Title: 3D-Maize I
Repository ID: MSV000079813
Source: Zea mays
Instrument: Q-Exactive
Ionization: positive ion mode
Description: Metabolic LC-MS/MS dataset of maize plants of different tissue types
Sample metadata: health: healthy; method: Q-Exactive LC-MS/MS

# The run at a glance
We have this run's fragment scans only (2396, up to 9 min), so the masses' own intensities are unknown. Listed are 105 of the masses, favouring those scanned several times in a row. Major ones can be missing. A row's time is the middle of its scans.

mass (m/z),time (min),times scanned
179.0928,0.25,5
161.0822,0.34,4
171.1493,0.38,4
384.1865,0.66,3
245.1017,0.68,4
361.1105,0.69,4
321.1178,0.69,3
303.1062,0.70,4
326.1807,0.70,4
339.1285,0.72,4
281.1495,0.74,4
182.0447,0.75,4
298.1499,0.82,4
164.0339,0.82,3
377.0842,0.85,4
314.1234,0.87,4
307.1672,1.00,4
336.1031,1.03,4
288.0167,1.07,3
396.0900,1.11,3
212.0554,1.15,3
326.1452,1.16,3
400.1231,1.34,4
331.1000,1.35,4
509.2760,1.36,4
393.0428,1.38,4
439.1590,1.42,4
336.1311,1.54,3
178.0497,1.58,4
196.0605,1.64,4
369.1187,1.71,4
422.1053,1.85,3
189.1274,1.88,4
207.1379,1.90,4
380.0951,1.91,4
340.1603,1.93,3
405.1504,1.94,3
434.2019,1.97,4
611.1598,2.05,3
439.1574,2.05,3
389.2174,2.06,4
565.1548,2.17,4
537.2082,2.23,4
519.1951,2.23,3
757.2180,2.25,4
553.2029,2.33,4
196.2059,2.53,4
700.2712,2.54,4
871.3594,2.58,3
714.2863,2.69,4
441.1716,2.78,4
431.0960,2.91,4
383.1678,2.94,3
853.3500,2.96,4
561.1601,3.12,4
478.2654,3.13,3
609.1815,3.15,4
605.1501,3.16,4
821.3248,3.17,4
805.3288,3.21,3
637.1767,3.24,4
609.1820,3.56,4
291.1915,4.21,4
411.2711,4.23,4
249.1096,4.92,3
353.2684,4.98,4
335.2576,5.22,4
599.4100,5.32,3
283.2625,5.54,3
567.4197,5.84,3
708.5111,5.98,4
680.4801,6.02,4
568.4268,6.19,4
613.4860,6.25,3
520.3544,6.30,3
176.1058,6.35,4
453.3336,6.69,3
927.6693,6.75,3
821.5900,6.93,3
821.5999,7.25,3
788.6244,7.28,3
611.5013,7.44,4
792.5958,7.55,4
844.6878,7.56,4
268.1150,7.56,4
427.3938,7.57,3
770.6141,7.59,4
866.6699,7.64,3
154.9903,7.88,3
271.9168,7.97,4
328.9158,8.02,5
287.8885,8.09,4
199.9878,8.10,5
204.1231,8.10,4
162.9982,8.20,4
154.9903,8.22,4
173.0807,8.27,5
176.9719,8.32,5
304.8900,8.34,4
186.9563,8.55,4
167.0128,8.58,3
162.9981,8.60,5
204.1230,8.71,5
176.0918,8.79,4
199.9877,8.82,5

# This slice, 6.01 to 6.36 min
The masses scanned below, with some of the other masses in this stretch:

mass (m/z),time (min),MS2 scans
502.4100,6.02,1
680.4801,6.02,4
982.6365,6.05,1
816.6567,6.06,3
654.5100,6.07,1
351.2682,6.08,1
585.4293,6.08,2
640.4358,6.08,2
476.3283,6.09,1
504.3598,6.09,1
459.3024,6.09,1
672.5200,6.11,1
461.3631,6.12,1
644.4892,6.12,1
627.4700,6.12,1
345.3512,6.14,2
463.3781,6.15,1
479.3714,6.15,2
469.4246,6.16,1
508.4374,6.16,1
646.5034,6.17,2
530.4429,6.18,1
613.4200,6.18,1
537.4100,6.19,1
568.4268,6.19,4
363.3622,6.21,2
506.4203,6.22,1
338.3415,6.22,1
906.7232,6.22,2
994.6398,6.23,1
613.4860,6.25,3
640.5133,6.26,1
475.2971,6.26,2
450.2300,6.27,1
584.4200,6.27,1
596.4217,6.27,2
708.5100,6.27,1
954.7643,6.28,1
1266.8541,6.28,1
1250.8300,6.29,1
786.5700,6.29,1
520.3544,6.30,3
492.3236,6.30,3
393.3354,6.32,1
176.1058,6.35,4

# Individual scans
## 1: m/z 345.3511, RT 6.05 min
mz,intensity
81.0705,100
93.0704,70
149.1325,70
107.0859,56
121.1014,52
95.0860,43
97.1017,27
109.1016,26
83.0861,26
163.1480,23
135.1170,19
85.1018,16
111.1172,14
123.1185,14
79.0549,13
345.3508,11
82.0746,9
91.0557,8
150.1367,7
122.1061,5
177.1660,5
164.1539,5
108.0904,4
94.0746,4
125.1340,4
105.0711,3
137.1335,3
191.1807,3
Best ion formula, uncertain: C25H45+. Confidence 0.81.
Assigned peaks: 345.3508 C25H45+ (precursor); 163.1480 C12H19+; 149.1325 C11H17+; 135.1170 C10H15+; 121.1014 C9H13+; 111.1172 C8H15+; 109.1016 C8H13+; 107.0859 C8H11+; 97.1017 C7H13+; 95.0860 C7H11+; 93.0704 C7H9+; 85.1018 C6H13+; 83.0861 C6H11+; 81.0705 C6H9+; 79.0549 C6H7+

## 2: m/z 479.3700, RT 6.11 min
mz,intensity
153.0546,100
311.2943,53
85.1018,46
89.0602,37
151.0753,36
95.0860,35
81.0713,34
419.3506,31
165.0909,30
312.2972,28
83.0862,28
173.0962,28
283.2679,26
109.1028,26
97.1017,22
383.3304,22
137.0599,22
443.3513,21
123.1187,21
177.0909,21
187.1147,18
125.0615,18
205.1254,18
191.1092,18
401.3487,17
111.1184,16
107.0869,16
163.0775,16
Best ion formula, uncertain: C29H51O5+. A better scan would help confirm this. Confidence 0.71.
Assigned peaks: 443.3513 C29H47O3+; 383.3304 C27H43O+; 311.2943 C20H39O2+; 177.0909 C11H13O2+; 173.0962 C12H13O+; 165.0909 C10H13O2+; 153.0546 C8H9O3+; 151.0753 C9H11O2+; 137.0599 C8H9O2+; 97.1017 C7H13+; 95.0860 C7H11+; 85.1018 C6H13+; 83.0862 C6H11+

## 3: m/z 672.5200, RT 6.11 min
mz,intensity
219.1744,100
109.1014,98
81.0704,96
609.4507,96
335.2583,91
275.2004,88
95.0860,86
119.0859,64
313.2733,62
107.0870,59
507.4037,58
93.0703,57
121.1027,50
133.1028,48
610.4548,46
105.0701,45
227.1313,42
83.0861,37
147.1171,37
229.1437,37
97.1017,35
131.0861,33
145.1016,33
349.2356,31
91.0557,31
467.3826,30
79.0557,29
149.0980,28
By mass alone: 147.1171 C11H15+, 145.1016 C11H13+, 131.0861 C10H11+, 119.0859 C9H11+, 109.1014 C8H13+, 105.0701 C8H9+, 97.1017 C7H13+, 95.0860 C7H11+, 93.0703 C7H9+, 83.0861 C6H11+, 81.0704 C6H9+. Formula: undetermined. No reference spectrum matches.

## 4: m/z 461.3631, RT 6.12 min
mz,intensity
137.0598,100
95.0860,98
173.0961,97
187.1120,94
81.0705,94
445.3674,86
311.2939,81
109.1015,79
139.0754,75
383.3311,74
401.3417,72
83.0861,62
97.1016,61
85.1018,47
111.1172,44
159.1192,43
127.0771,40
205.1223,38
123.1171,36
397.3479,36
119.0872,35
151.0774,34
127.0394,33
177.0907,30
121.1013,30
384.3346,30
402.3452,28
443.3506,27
Ion formula C29H49O4+; adduct and structure open. Confidence 0.97.
Assigned peaks: 443.3506 C29H47O3+; 401.3417 C27H45O2+; 397.3479 C28H45O+; 383.3311 C27H43O+; 311.2939 C20H39O2+; 205.1223 C13H17O2+; 187.1120 C13H15O+; 177.0907 C11H13O2+; 173.0961 C12H13O+; 139.0754 C8H11O2+; 137.0598 C8H9O2+; 127.0394 C6H7O3+; 123.1171 C9H15+; 121.1013 C9H13+; 111.1172 C8H15+; 109.1015 C8H13+; 97.1016 C7H13+; 95.0860 C7H11+; 85.1018 C6H13+; 83.0861 C6H11+; 81.0705 C6H9+

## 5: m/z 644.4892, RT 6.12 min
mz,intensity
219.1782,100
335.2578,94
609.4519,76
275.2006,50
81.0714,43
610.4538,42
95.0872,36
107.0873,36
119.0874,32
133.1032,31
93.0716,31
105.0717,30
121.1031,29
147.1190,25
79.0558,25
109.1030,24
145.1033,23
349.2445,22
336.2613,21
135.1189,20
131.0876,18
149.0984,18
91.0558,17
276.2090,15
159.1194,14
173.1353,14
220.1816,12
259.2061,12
Mass differences fit H2O + NH3 to 609.4519. Formula: undetermined. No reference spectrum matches.

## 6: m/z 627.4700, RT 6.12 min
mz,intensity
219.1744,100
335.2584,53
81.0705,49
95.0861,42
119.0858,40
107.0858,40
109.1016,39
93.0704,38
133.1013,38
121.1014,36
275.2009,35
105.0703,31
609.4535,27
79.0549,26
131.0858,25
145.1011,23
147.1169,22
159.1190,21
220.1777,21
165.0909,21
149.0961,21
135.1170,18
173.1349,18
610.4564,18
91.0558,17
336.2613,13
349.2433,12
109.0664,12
By mass alone: 147.1169 C11H15+, 145.1011 C11H13+, 135.1170 C10H15+, 133.1013 C10H13+, 131.0858 C10H11+, 121.1014 C9H13+, 119.0858 C9H11+, 109.1016 C8H13+, 107.0858 C8H11+, 105.0703 C8H9+, 95.0861 C7H11+, 93.0704 C7H9+, 81.0705 C6H9+, 79.0549 C6H7+. Formula: undetermined. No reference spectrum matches.

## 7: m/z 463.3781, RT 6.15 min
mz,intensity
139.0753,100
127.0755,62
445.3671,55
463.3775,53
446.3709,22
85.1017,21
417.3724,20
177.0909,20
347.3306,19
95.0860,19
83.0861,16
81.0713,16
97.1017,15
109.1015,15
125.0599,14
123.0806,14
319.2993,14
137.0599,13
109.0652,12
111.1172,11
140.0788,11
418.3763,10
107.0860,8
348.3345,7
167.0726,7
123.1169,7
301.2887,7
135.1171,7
Ion formula C29H51O4+; adduct and structure open. Confidence 0.99.
Assigned peaks: 463.3775 C29H51O4+ (precursor); 445.3671 C29H49O3+; 417.3724 C28H49O2+; 347.3306 C24H43O+; 319.2993 C22H39O+; 301.2887 C22H37+; 177.0909 C11H13O2+; 139.0753 C8H11O2+; 137.0599 C8H9O2+; 135.1171 C10H15+; 127.0755 C7H11O2+; 125.0599 C7H9O2+; 123.1169 C9H15+; 123.0806 C8H11O+; 111.1172 C8H15+; 109.1015 C8H13+; 109.0652 C7H9O+; 107.0860 C8H11+; 97.1017 C7H13+; 95.0860 C7H11+; 85.1017 C6H13+; 83.0861 C6H11+

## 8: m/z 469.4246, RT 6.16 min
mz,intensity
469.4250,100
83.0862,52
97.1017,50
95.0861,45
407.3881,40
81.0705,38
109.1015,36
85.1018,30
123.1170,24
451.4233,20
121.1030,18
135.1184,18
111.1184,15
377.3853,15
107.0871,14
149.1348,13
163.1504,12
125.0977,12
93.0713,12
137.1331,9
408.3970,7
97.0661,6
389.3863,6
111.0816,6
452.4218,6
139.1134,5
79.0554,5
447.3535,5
A weak lead: MG 26:1, C29H56O4, [M+H]+. Confidence 0.51.
Assigned peaks: 469.4250 C29H57O4+ (precursor); 407.3881 C27H51O2+; 137.1331 C10H17+; 123.1170 C9H15+; 111.0816 C7H11O+; 109.1015 C8H13+; 97.1017 C7H13+; 95.0861 C7H11+; 85.1018 C6H13+; 83.0862 C6H11+; 81.0705 C6H9+

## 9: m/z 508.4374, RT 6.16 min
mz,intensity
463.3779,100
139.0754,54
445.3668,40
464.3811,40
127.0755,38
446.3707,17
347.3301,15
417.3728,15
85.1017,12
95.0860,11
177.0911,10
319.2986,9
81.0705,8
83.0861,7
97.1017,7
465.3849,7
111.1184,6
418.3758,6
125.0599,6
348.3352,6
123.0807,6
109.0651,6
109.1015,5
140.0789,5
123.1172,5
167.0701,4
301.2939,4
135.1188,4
Best ion formula, uncertain: C31H58NO4+. A better scan would help confirm this. Confidence 0.75.
Assigned peaks: 463.3779 C29H51O4+; 445.3668 C29H49O3+; 417.3728 C28H49O2+; 347.3301 C24H43O+; 319.2986 C22H39O+; 177.0911 C11H13O2+; 167.0701 C9H11O3+; 139.0754 C8H11O2+; 127.0755 C7H11O2+; 125.0599 C7H9O2+; 123.1172 C9H15+; 123.0807 C8H11O+; 109.1015 C8H13+; 109.0651 C7H9O+; 97.1017 C7H13+; 95.0860 C7H11+; 85.1017 C6H13+; 83.0861 C6H11+; 81.0705 C6H9+

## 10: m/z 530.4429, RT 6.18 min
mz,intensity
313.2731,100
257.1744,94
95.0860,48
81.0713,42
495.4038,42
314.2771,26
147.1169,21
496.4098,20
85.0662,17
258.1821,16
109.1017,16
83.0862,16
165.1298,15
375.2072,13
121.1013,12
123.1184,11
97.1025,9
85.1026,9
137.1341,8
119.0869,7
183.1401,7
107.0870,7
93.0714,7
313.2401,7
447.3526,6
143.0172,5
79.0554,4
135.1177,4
Best ion formula, uncertain: C30H60NO6+.
Assigned peaks: 495.4038 C30H55O5+; 313.2731 C19H37O3+; 257.1744 C14H25O4+; 147.1169 C11H15+; 121.1013 C9H13+; 109.1017 C8H13+; 95.0860 C7H11+; 83.0862 C6H11+

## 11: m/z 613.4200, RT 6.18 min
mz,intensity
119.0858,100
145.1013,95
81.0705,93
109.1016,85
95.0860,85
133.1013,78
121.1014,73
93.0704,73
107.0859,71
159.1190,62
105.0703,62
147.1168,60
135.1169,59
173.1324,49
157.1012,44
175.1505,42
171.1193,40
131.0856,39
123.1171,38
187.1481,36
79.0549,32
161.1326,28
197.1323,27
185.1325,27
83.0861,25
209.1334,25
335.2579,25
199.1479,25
By mass alone: 173.1324 C13H17+, 161.1326 C12H17+, 157.1012 C12H13+, 147.1168 C11H15+, 145.1013 C11H13+, 135.1169 C10H15+, 133.1013 C10H13+, 131.0856 C10H11+, 123.1171 C9H15+, 121.1014 C9H13+, 119.0858 C9H11+, 109.1016 C8H13+, 107.0859 C8H11+, 105.0703 C8H9+, 95.0860 C7H11+, 93.0704 C7H9+, 83.0861 C6H11+, 81.0705 C6H9+, 79.0549 C6H7+. Formula: undetermined. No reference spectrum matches.

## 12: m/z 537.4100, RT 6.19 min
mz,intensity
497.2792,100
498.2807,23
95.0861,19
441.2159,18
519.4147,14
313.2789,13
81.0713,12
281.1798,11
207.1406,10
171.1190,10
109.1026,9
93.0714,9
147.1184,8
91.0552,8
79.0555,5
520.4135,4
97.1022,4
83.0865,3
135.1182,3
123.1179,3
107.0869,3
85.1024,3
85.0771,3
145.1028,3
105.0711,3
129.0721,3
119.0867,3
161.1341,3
By mass alone: 95.0861 C7H11+, 91.0552 C7H7+. Formula: undetermined. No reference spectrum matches.

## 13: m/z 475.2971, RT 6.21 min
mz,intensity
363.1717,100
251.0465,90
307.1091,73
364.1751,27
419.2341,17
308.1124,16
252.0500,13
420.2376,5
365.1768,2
Likely formula C28H43O4P ([M+H]+, ion C28H44O4P+). Confidence 0.90. Likely class: Organic phosphoric acids and derivatives.
Assigned peaks: 419.2341 C24H36O4P+; 363.1717 C20H28O4P+; 307.1091 C16H20O4P+; 251.0465 C12H12O4P+

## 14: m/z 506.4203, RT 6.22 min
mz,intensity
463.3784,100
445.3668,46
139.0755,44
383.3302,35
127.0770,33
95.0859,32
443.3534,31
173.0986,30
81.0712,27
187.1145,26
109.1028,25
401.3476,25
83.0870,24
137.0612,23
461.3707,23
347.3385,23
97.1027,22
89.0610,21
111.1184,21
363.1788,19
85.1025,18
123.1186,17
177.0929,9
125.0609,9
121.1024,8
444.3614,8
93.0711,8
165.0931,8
Best ion formula, uncertain: C31H56NO4+.

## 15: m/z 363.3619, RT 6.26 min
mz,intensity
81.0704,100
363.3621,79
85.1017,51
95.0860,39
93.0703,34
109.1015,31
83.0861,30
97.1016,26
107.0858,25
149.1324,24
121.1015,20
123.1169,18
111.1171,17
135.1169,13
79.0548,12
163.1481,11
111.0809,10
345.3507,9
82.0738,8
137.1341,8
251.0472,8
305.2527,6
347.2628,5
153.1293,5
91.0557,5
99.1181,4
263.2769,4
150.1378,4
Ion formula C25H47O+; adduct and structure open. Confidence 0.99.
Assigned peaks: 363.3621 C25H47O+ (precursor); 345.3507 C25H45+; 163.1481 C12H19+; 149.1324 C11H17+; 135.1169 C10H15+; 123.1169 C9H15+; 121.1015 C9H13+; 111.1171 C8H15+; 111.0809 C7H11O+; 109.1015 C8H13+; 107.0858 C8H11+; 97.1016 C7H13+; 95.0860 C7H11+; 93.0703 C7H9+; 85.1017 C6H13+; 83.0861 C6H11+; 81.0704 C6H9+; 79.0548 C6H7+

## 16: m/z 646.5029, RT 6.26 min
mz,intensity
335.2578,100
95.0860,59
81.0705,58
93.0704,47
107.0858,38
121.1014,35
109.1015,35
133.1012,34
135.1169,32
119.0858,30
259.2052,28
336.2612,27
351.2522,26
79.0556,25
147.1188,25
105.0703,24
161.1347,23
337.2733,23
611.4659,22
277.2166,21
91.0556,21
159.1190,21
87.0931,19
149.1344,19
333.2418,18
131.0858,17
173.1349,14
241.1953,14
Best ion formula, uncertain: C39H68NO6+.
Assigned peaks: 611.4659 C39H63O5+; 351.2522 C21H35O4+; 337.2733 C21H37O3+; 335.2578 C21H35O3+; 333.2418 C21H33O3+; 277.2166 C18H29O2+; 259.2052 C18H27O+; 241.1953 C18H25+; 135.1169 C10H15+; 133.1012 C10H13+; 131.0858 C10H11+; 121.1014 C9H13+; 119.0858 C9H11+; 109.1015 C8H13+; 107.0858 C8H11+; 105.0703 C8H9+; 95.0860 C7H11+; 93.0704 C7H9+; 81.0705 C6H9+

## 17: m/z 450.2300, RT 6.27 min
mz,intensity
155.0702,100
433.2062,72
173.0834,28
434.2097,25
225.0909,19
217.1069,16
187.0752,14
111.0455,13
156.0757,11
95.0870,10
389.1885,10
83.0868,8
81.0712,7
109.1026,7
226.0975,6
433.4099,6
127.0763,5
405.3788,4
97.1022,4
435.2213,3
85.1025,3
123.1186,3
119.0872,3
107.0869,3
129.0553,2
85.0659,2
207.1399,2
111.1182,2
Ion formula C20H36NO10+; adduct and structure open. Confidence 0.99. Likely class: Carboxylic acids and derivatives.
Assigned peaks: 433.2062 C20H33O10+; 225.0909 C15H13O2+; 217.1069 C10H17O5+; 187.0752 C12H11O2+; 173.0834 C11H11NO+•; 155.0702 C8H11O3+; 127.0763 C7H11O2+

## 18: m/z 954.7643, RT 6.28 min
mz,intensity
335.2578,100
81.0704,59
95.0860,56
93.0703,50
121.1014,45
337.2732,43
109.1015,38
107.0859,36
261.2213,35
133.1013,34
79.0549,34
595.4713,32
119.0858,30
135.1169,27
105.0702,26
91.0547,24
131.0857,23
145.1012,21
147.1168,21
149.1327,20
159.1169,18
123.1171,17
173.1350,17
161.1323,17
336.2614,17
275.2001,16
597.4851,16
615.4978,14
By mass alone: 161.1323 C12H17+, 159.1169 C12H15+, 149.1327 C11H17+, 147.1168 C11H15+, 145.1012 C11H13+, 135.1169 C10H15+, 133.1013 C10H13+, 131.0857 C10H11+, 123.1171 C9H15+, 121.1014 C9H13+, 119.0858 C9H11+, 109.1015 C8H13+, 107.0859 C8H11+, 105.0702 C8H9+, 95.0860 C7H11+, 93.0703 C7H9+, 91.0547 C7H7+, 81.0704 C6H9+, 79.0549 C6H7+. Commonly read as 91.0547 (benzyl or tropylium), though other structures fit. Formula: undetermined. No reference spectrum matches.

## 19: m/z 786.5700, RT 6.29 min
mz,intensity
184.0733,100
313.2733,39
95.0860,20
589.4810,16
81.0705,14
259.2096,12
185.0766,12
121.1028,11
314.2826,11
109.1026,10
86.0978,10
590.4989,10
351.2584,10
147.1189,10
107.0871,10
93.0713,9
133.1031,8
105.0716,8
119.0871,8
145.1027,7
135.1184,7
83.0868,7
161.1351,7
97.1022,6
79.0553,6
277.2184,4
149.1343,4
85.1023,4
By mass alone: 95.0860 C7H11+, 81.0705 C6H9+. Formula: undetermined. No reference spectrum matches.

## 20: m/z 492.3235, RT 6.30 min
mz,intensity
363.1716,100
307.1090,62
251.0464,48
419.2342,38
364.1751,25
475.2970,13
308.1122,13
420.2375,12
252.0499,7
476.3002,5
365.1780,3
Appears at about the same time as scan 13, and the two masses fit one molecule, C28H43O4P, as [M+H]+ there and [M+NH4]+ here. Tentatively bis(2,4-ditert-butylphenyl) hydrogen phosphate, CC(C)(C)c1ccc(OP(=O)(O)Oc2ccc(C(C)(C)C)cc2C(C)(C)C)c(C(C)(C)C)c1 (C28H43O4P, [M+NH4]+). Confidence 0.64. Likely class: Organic phosphoric acids and derivatives.
Assigned peaks: 475.2970 C28H44O4P+; 419.2342 C24H36O4P+; 363.1716 C20H28O4P+; 307.1090 C16H20O4P+; 251.0464 C12H12O4P+
Possible structures for C28H43O4P [M+NH4]+ (probability): bis(2,4-ditert-butylphenyl) hydrogen phosphate, CC(C)(C)c1ccc(OP(=O)(O)Oc2ccc(C(C)(C)C)cc2C(C)(C)C)c(C(C)(C)C)c1 (0.64); bis(2,6-ditert-butylphenyl) hydrogen phosphate, CC(C)(C)c1cccc(C(C)(C)C)c1OP(=O)(O)Oc1c(C(C)(C)C)cccc1C(C)(C)C (0.04); bis(3,5-ditert-butylphenyl) hydrogen phosphate, CC(C)(C)c1cc(OP(=O)(O)Oc2cc(C(C)(C)C)cc(C(C)(C)C)c2)cc(C(C)(C)C)c1 (0.03); other (0.29)

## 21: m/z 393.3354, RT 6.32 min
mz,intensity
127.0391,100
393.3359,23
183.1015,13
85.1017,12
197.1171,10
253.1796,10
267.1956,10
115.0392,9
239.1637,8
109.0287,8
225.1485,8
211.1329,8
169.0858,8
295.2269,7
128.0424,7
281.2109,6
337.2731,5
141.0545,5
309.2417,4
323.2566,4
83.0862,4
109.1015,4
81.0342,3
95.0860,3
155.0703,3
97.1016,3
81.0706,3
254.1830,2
By mass alone: 115.0392 C5H7O3+, 109.0287 C6H5O2+, 85.1017 C6H13+. Formula: undetermined. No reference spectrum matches.

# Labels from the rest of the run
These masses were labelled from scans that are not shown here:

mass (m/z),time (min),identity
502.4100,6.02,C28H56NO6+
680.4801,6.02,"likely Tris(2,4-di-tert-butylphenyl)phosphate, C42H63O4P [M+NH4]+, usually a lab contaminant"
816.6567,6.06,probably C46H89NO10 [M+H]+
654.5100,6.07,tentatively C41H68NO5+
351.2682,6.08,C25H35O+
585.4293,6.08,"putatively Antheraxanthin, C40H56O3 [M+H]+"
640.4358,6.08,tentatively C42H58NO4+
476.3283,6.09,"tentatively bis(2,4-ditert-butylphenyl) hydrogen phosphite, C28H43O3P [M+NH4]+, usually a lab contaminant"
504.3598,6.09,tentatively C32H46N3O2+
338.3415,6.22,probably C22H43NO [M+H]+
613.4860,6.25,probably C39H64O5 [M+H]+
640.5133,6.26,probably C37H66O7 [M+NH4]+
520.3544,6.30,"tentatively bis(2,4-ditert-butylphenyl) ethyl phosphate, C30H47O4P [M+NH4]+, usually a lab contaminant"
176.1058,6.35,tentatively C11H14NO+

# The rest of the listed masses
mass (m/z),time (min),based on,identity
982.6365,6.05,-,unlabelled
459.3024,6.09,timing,"probably [M+H]+ of the molecule that gives 476.3283 (C28H43O3P), usually a lab contaminant"
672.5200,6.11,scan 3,unlabelled
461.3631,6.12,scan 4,C29H49O4+
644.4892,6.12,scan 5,unlabelled
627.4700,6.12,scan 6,unlabelled
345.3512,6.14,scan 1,tentatively C25H45+
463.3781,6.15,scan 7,C29H51O4+
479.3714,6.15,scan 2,tentatively C29H51O5+
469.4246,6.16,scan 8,"tentatively MG 26:1, C29H56O4 [M+H]+"
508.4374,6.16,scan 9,tentatively C31H58NO4+
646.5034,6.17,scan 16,tentatively C39H68NO6+
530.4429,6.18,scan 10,tentatively C30H60NO6+
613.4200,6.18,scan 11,unlabelled
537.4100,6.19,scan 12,unlabelled
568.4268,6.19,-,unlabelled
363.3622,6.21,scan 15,C25H47O+
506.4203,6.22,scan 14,tentatively C31H56NO4+
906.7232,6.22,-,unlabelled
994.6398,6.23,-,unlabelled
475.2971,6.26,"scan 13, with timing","probably [M+H]+ of the molecule that gives 492.3236 (C28H43O4P), usually a lab contaminant"
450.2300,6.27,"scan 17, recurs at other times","C20H36NO10+ (perhaps background, or a peak's tail)"
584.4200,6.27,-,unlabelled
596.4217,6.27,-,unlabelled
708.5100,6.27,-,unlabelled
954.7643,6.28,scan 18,unlabelled
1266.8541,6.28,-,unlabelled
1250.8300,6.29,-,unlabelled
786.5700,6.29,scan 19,unlabelled
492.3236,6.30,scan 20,"tentatively bis(2,4-ditert-butylphenyl) hydrogen phosphate, C28H43O4P [M+NH4]+, usually a lab contaminant"
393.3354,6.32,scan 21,unlabelled

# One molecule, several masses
- At 6.09 min, 2 masses probably come from one molecule, tentatively bis(2,4-ditert-butylphenyl) hydrogen phosphite (C28H43O3P), usually a lab contaminant: 476.3283 [M+NH4]+ and 459.3024 [M+H]+.
- At 6.30 min, 2 masses probably come from one molecule, tentatively bis(2,4-ditert-butylphenyl) hydrogen phosphate (C28H43O4P), usually a lab contaminant: 492.3236 [M+NH4]+ and 475.2971 [M+H]+.